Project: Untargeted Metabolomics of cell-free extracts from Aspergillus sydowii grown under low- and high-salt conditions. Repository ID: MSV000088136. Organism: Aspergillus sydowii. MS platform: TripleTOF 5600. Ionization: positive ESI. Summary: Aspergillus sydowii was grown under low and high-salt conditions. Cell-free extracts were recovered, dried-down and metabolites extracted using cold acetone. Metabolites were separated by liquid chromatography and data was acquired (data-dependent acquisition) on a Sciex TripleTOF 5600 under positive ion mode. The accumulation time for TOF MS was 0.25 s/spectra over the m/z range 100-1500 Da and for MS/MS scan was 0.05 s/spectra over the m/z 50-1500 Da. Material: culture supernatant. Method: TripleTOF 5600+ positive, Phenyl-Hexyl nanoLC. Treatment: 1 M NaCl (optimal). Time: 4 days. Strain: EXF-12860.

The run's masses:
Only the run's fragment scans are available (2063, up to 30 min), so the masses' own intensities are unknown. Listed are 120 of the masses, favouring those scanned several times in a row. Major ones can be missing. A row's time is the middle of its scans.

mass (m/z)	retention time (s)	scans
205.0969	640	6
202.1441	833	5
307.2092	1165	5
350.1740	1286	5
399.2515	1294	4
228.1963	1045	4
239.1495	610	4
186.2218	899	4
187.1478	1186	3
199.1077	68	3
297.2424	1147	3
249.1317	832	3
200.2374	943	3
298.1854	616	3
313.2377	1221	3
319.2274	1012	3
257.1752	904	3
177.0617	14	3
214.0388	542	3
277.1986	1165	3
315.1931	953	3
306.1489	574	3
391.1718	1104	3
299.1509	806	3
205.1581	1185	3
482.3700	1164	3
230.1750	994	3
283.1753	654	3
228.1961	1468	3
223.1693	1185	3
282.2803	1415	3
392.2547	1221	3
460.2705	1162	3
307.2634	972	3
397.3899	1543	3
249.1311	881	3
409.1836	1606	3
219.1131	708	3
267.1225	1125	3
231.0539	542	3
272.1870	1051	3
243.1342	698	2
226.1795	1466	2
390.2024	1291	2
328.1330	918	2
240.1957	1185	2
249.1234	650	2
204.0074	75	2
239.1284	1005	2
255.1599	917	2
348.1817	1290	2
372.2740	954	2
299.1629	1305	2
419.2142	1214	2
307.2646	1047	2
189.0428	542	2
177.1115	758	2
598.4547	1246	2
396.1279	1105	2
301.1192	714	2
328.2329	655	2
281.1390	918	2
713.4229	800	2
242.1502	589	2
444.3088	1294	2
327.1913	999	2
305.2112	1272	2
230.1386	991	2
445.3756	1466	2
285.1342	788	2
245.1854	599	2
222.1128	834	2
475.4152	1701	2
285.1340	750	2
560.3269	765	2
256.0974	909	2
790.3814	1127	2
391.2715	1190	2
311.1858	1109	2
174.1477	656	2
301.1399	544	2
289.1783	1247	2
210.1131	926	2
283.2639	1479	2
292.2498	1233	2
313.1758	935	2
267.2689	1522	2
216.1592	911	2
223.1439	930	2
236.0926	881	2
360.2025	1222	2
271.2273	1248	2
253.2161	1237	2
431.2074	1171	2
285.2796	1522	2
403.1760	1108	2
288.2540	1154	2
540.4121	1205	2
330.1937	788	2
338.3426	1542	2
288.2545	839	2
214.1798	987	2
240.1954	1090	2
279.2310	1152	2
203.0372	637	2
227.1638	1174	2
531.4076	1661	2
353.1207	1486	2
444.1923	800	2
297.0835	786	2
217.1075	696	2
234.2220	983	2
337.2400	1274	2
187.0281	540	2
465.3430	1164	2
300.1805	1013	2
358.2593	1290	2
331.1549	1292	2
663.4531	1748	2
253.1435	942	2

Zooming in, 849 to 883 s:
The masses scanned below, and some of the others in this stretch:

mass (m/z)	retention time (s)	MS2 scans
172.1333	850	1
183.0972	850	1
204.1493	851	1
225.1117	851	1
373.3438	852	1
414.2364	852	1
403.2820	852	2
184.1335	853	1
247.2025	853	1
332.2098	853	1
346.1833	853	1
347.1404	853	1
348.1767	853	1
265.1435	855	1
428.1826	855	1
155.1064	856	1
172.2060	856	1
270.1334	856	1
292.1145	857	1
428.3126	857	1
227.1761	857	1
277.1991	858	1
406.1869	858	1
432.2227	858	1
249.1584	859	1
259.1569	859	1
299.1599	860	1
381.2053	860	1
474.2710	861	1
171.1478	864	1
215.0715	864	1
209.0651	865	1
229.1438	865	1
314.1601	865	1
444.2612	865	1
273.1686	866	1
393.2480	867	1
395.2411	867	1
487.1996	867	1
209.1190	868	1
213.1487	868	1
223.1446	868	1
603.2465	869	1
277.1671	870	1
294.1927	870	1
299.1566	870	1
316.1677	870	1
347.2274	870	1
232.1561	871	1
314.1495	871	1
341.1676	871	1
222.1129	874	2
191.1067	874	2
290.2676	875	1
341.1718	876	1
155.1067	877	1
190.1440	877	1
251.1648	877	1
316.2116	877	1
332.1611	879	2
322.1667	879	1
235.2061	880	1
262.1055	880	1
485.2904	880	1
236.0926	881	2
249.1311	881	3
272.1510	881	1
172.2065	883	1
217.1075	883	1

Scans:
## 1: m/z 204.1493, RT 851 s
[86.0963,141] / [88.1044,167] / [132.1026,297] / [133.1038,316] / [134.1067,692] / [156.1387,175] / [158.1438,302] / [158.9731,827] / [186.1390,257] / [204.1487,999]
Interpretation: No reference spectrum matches. No confident formula. Precursor loses H2O to 186.1390, CH2O2 to 158.1438. Fragments with one fitting formula: 86.0963 C5H12N+.

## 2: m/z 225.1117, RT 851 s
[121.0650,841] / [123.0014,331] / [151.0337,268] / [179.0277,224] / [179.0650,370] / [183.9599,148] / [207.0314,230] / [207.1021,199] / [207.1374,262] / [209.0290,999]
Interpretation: Tentative composition C12H17O4+. This scan alone may not settle the call.

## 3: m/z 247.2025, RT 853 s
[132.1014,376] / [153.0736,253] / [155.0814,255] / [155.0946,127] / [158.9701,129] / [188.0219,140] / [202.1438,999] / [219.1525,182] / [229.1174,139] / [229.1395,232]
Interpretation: Tentative composition C12H27N2O3+.

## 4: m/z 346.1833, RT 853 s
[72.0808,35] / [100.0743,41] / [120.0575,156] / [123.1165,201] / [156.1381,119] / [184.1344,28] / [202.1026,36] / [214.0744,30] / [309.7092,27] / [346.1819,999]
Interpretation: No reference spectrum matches. No confident formula. Fragments with one fitting formula: 72.0808 C4H10N+.

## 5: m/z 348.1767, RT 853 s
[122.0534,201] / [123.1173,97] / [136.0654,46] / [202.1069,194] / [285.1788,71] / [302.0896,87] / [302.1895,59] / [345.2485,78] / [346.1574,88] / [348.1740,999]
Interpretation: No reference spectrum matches. No confident formula. Fragments with one fitting formula: 123.1173 C9H15+.

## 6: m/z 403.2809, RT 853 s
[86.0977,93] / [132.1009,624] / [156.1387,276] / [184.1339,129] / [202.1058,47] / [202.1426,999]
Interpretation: Ion formula C20H39N2O6+; adduct and structure open. (p = 1.00).
Peak assignments:
  m/z 86.0977 C5H12N+
  m/z 132.1009 C6H14NO2+
  m/z 156.1387 C9H18NO+
  m/z 184.1339 C10H18NO2+
  m/z 202.1426 C10H20NO3+

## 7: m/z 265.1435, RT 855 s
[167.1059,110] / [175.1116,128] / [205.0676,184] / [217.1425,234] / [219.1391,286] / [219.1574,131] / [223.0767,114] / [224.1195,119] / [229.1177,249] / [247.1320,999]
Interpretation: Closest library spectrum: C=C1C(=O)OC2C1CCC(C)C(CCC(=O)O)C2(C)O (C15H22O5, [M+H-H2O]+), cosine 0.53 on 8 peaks; too weak to name it. Formula candidates: C15H21O4+, score 0.95. If C15H21O4+: assigned ions: 247.1320 C15H19O3+, 219.1391 C14H19O2+, 175.1116 C12H15O+, 167.1059 C10H15O2+. Precursor loses H2O to 247.1320, CH2O2 to 219.1391.

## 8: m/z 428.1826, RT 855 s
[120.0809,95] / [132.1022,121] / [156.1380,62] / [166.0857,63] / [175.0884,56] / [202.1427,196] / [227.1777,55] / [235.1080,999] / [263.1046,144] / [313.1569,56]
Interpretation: [M+H]+ of C22H25N3O6; probably Asp-Phe-Phe, NC(CC(=O)O)C(=O)NC(Cc1ccccc1)C(=O)NC(Cc1ccccc1)C(=O)O or a near isomer. (p = 0.74). Likely class: Polypeptides.
Peak assignments:
  m/z 120.0809 C8H10N+
  m/z 132.1022 C6H14NO2+
  m/z 156.1380 C9H18NO+
  m/z 166.0857 C9H12NO2+
  m/z 202.1427 C10H20NO3+
  m/z 235.1080 C12H15N2O3+
  m/z 263.1046 C13H15N2O4+
  m/z 313.1569 C18H21N2O3+

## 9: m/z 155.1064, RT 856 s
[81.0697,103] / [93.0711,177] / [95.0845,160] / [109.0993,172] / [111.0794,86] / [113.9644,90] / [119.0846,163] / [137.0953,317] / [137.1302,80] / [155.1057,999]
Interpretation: Ion formula C9H15O2+; adduct and structure open. (p = 1.00).
Peak assignments:
  m/z 81.0697 C6H9+ loss of C3H6O2
  m/z 93.0711 C7H9+ loss of C2H6O2
  m/z 95.0845 C7H11+ loss of C2H4O2
  m/z 111.0794 C7H11O+ loss of C2H4O
  m/z 119.0846 C9H11+ loss of 2 H2O
  m/z 137.0953 C9H13O+ loss of H2O
  m/z 155.1057 precursor
Ranked candidates for C9H14O2 [M+H]+:
  Octahydrocoumarin, trans-(-)-, O=C1CCC2CCCCC2O1 0.10
  other 0.90

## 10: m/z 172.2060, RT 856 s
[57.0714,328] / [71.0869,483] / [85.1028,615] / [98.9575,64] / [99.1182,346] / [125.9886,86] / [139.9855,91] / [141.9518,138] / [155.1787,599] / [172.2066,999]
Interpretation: Ion formula C11H26N+; adduct and structure open. (p = 1.00). Likely class: Organonitrogen compounds.
Peak assignments:
  m/z 71.0869 C5H11+
  m/z 99.1182 C7H15+ loss of C4H11N
  m/z 155.1787 C11H23+ loss of NH3
  m/z 172.2066 precursor

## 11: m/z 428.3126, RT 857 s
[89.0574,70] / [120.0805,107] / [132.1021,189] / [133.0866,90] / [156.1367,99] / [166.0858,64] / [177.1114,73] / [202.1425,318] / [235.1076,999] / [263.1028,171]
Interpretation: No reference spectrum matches. Formula candidates: C22H42N3O5+, score 0.13.

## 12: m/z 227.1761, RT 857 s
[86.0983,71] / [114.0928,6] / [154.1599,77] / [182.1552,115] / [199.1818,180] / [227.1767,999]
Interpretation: Ion C12H23N2O2+, likely [M+H]+ of C12H22N2O2; structure open. (p = 0.99). Likely class: Carboxylic acids and derivatives.
Peak assignments:
  m/z 154.1599 C10H20N+ loss of C2H3NO2
  m/z 182.1552 C11H20NO+ loss of CH3NO
  m/z 199.1818 C11H23N2O+ loss of CO
  m/z 227.1767 precursor
Ranked candidates for C12H22N2O2 [M+H]+:
  Cyclo(L-leucyl-leucyl), CC(C)CC1NC(=O)C(CC(C)C)NC1=O 0.28
  Cyclo-(Leu-Ile), CCC(C)C1N=C(O)C(CC(C)C)N=C1O 0.14
  cyclo(L-isoleucyl-isoleucyl), CCC(C)C1NC(=O)C(C(C)CC)NC1=O 0.07
  other 0.51

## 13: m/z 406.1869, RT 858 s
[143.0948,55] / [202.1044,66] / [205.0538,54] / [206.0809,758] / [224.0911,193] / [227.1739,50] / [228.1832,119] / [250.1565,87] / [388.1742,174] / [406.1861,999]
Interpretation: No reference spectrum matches. No confident formula.

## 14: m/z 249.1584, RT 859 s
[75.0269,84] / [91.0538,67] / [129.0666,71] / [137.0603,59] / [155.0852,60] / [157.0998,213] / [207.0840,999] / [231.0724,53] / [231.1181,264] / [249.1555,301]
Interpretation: Elutes with scan 12, and the two masses fit one molecule, C12H22N2O2, as [M+H]+ there and [M+Na]+ here. That would make the ion C12H22N2NaO2+.

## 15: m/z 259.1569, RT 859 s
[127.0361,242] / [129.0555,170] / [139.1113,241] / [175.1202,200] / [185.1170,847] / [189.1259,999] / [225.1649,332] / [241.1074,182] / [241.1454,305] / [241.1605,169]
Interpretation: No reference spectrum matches. No confident formula. Precursor loses H2O to 241.1454.

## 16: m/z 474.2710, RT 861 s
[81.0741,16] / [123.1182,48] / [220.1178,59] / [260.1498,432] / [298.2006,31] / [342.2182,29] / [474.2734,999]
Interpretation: Ion C23H40NO9+, likely [M+H]+ of C23H39NO9; structure open. (p = 0.89).
Peak assignments:
  m/z 123.1182 C9H15+
  m/z 220.1178 C9H18NO5+
  m/z 260.1498 C12H22NO5+
  m/z 298.2006 C16H28NO4+
  m/z 474.2734 precursor
Ranked candidates for C23H39NO9 [M+H]+:
  COC(=O)CCC(=O)OCCOCCN1C(C)(C)CC(OC(=O)CCC(=O)OC)CC1(C)C (in silico) 0.22
  other 0.78

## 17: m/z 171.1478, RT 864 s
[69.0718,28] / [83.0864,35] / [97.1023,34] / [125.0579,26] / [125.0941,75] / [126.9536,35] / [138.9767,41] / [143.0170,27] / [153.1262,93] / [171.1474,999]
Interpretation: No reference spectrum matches. No confident formula.

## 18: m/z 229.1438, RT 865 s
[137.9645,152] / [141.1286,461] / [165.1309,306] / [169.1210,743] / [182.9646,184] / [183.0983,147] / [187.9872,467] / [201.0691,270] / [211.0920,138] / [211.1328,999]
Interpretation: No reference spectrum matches. No confident formula. Precursor loses H2O to 211.1328. Fragments with one fitting formula: 141.1286 C9H17O+.

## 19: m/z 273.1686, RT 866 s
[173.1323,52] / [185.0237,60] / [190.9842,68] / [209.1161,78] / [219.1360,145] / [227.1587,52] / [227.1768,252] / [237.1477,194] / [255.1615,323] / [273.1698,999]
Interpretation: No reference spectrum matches. No confident formula. Precursor loses 2 H2O to 237.1477, 3 H2O to 219.1360.

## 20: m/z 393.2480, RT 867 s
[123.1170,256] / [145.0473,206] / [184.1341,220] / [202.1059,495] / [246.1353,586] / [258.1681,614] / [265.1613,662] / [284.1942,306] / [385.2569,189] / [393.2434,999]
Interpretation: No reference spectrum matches. No confident formula. Fragments with one fitting formula: 123.1170 C9H15+.

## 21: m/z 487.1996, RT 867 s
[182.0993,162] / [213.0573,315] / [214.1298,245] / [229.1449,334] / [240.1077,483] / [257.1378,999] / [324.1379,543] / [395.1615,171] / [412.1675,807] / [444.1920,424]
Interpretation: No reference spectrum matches. No confident formula. Precursor loses HNCO to 444.1920, C2H5NO2 to 412.1675.

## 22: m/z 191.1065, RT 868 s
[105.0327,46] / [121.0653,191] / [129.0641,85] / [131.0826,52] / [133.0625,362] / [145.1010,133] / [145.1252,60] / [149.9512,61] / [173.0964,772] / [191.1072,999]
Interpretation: Tentative composition C12H15O2+. This ion alone may not settle the call. (p = 0.89).
Peak assignments:
  m/z 105.0327 C7H5O+ loss of C5H10O
  m/z 121.0653 C8H9O+ loss of C4H6O
  m/z 145.1010 C11H13+ loss of CH2O2
  m/z 173.0964 C12H13O+ loss of H2O
  m/z 191.1072 precursor

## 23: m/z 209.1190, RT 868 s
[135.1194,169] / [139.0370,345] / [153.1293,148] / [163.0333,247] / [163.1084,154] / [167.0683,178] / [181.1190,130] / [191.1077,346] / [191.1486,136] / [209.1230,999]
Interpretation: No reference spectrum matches. No confident formula. Precursor loses H2O to 191.1077, C2H2O3 to 135.1194.

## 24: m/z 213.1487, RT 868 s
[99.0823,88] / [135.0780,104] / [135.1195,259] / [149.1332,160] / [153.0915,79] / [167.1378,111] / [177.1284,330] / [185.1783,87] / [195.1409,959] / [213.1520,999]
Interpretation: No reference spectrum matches. No confident formula. Precursor loses 2 H2O to 177.1284, CH2O2 + H2O to 149.1332. Fragments with one fitting formula: 149.1332 C11H17+.

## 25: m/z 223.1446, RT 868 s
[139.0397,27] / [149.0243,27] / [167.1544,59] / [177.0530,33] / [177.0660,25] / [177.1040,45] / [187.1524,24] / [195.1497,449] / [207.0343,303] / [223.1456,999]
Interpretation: Ion formula C12H19N2O2+; adduct and structure open. (p = 0.97).
Peak assignments:
  m/z 167.1544 C10H19N2+ loss of C2O2
  m/z 177.1040 C10H13N2O+ loss of C2H6O
  m/z 195.1497 C11H19N2O+ loss of CO
  m/z 223.1456 precursor

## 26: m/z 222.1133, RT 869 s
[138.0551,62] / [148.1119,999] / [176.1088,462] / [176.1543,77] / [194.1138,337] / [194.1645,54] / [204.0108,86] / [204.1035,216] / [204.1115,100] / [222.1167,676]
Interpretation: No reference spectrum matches. No confident formula. Precursor loses H2O to 204.1035, CH2O2 to 176.1088, C2H2O3 to 148.1119. Fragments with one fitting formula: 148.1119 C10H14N+.

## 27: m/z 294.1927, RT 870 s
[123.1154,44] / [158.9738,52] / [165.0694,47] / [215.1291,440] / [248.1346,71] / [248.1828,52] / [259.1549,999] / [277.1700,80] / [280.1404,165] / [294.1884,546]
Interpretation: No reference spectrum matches. Formula candidates: C13H28NO6+, score 0.30. Precursor loses H2O + NH3 to 259.1549.

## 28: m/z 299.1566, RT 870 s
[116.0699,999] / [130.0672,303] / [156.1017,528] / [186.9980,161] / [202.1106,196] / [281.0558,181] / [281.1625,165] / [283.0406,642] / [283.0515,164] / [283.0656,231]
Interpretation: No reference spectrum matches. No confident formula. Fragments with one fitting formula: 116.0699 C5H10NO2+.

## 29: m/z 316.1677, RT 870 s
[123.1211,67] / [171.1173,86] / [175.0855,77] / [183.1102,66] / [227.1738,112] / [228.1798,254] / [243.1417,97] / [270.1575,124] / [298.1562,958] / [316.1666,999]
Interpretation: Ion C17H22N3O3+, likely [M+H]+ of C17H21N3O3; structure open. (p = 0.93).
Peak assignments:
  m/z 171.1173 C13H15+
  m/z 175.0855 C10H11N2O+
  m/z 298.1562 C17H20N3O2+ loss of H2O
  m/z 316.1666 precursor
Ranked candidates for C17H21N3O3 [M+H]+:
  CC(C)CC1NC(=O)C2CC3(O)c4ccccc4NC3N2C1=O 0.22
  CCC(C)C1NC(=O)C2CC3(O)c4ccccc4NC3N2C1=O (in silico) 0.05
  other 0.73

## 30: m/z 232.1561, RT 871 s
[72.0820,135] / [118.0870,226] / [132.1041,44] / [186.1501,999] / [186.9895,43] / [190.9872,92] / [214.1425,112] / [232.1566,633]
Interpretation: Ion formula C11H22NO4+; adduct and structure open. (p = 0.99).
Peak assignments:
  m/z 72.0820 C4H10N+
  m/z 118.0870 C5H12NO2+
  m/z 186.1501 C10H20NO2+ loss of CH2O2
  m/z 214.1425 C11H20NO3+ loss of H2O
  m/z 232.1566 precursor

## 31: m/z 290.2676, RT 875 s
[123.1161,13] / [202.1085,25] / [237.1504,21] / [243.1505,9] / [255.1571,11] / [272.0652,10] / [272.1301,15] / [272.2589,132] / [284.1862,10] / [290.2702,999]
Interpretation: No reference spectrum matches. Formula candidates: C16H36NO3+, score 0.57. If right, neutral C16H35NO3, [M+H]+. If C16H36NO3+: peaks explained: 272.2589 C16H34NO2+, 123.1161 C9H15+. Precursor loses H2O to 272.2589.

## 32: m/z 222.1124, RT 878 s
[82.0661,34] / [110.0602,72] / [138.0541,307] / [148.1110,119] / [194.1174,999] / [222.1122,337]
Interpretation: Ion C12H16NO3+, likely [M+H]+ of C12H15NO3; structure open. (p = 0.78).
Peak assignments:
  m/z 110.0602 C6H8NO+
  m/z 138.0541 C7H8NO2+ loss of C5H8O
  m/z 194.1174 C11H16NO2+ loss of CO
  m/z 222.1122 precursor
Ranked candidates for C12H15NO3 [M+H]+:
  CCC(C)C1C(=O)OCc2ccc(C=O)n21 0.42
  Cc1ccc(C=O)n1C1C(=O)OC(C)C1C (in silico) 0.03
  other 0.55

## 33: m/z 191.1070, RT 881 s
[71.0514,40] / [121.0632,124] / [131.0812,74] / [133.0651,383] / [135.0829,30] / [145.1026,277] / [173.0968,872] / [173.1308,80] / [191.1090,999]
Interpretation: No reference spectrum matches. Formula candidates: C12H15O2+, score 0.96. If right, neutral C12H14O2, [M+H]+. If C12H15O2+: fragment formulas: 173.0968 C12H13O+, 145.1026 C11H13+, 133.0651 C9H9O+. Precursor loses H2O to 173.0968, CH2O2 to 145.1026.

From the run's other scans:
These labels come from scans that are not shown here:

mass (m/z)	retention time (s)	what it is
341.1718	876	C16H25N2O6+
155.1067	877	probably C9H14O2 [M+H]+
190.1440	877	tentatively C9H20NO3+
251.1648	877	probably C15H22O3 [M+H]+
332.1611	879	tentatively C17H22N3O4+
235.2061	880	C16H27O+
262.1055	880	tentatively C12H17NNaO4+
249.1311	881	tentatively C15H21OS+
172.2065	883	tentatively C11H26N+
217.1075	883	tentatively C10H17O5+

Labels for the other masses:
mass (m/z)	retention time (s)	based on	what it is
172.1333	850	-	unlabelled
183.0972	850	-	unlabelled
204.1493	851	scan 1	unlabelled
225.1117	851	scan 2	tentatively C12H17O4+
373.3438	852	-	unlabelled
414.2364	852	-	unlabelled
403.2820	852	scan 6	C20H39N2O6+
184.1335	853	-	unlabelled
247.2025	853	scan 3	tentatively C12H27N2O3+
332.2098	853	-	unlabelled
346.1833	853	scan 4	unlabelled
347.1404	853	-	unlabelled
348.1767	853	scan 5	unlabelled
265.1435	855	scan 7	unlabelled
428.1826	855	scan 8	likely Asp-Phe-Phe or an isomer, C22H25N3O6 [M+H]+
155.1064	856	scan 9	C9H15O2+
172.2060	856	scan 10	C11H26N+
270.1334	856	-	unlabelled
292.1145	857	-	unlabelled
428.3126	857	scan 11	unlabelled
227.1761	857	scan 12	probably C12H22N2O2 [M+H]+
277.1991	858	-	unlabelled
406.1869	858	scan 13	unlabelled
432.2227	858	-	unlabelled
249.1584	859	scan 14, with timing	probably [M+Na]+ of the molecule that gives 227.1761 (C12H22N2O2)
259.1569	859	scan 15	unlabelled
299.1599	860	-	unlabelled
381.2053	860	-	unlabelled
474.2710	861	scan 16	probably C23H39NO9 [M+H]+
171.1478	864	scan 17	unlabelled
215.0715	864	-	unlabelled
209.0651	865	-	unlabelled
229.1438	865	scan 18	unlabelled
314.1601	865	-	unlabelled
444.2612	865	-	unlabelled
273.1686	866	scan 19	unlabelled
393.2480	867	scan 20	unlabelled
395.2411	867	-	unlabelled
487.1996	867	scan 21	unlabelled
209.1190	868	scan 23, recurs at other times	unlabelled (perhaps background, or a peak's tail)
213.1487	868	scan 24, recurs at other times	unlabelled (perhaps background, or a peak's tail)
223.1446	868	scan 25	C12H19N2O2+
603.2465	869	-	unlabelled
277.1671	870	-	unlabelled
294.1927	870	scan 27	unlabelled
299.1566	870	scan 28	unlabelled
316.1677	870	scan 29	probably C17H21N3O3 [M+H]+
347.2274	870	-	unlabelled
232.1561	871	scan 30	C11H22NO4+
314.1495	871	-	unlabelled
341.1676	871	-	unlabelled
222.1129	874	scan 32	probably C12H15NO3 [M+H]+
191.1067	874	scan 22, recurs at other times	tentatively C12H15O2+ (perhaps background, or a peak's tail)
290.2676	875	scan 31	unlabelled
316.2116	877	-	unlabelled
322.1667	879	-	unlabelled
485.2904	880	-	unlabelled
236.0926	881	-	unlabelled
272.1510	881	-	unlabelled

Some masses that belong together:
- At 857 s, 2 masses probably come from one molecule, C12H22N2O2: 227.1761 [M+H]+ and 249.1584 [M+Na]+.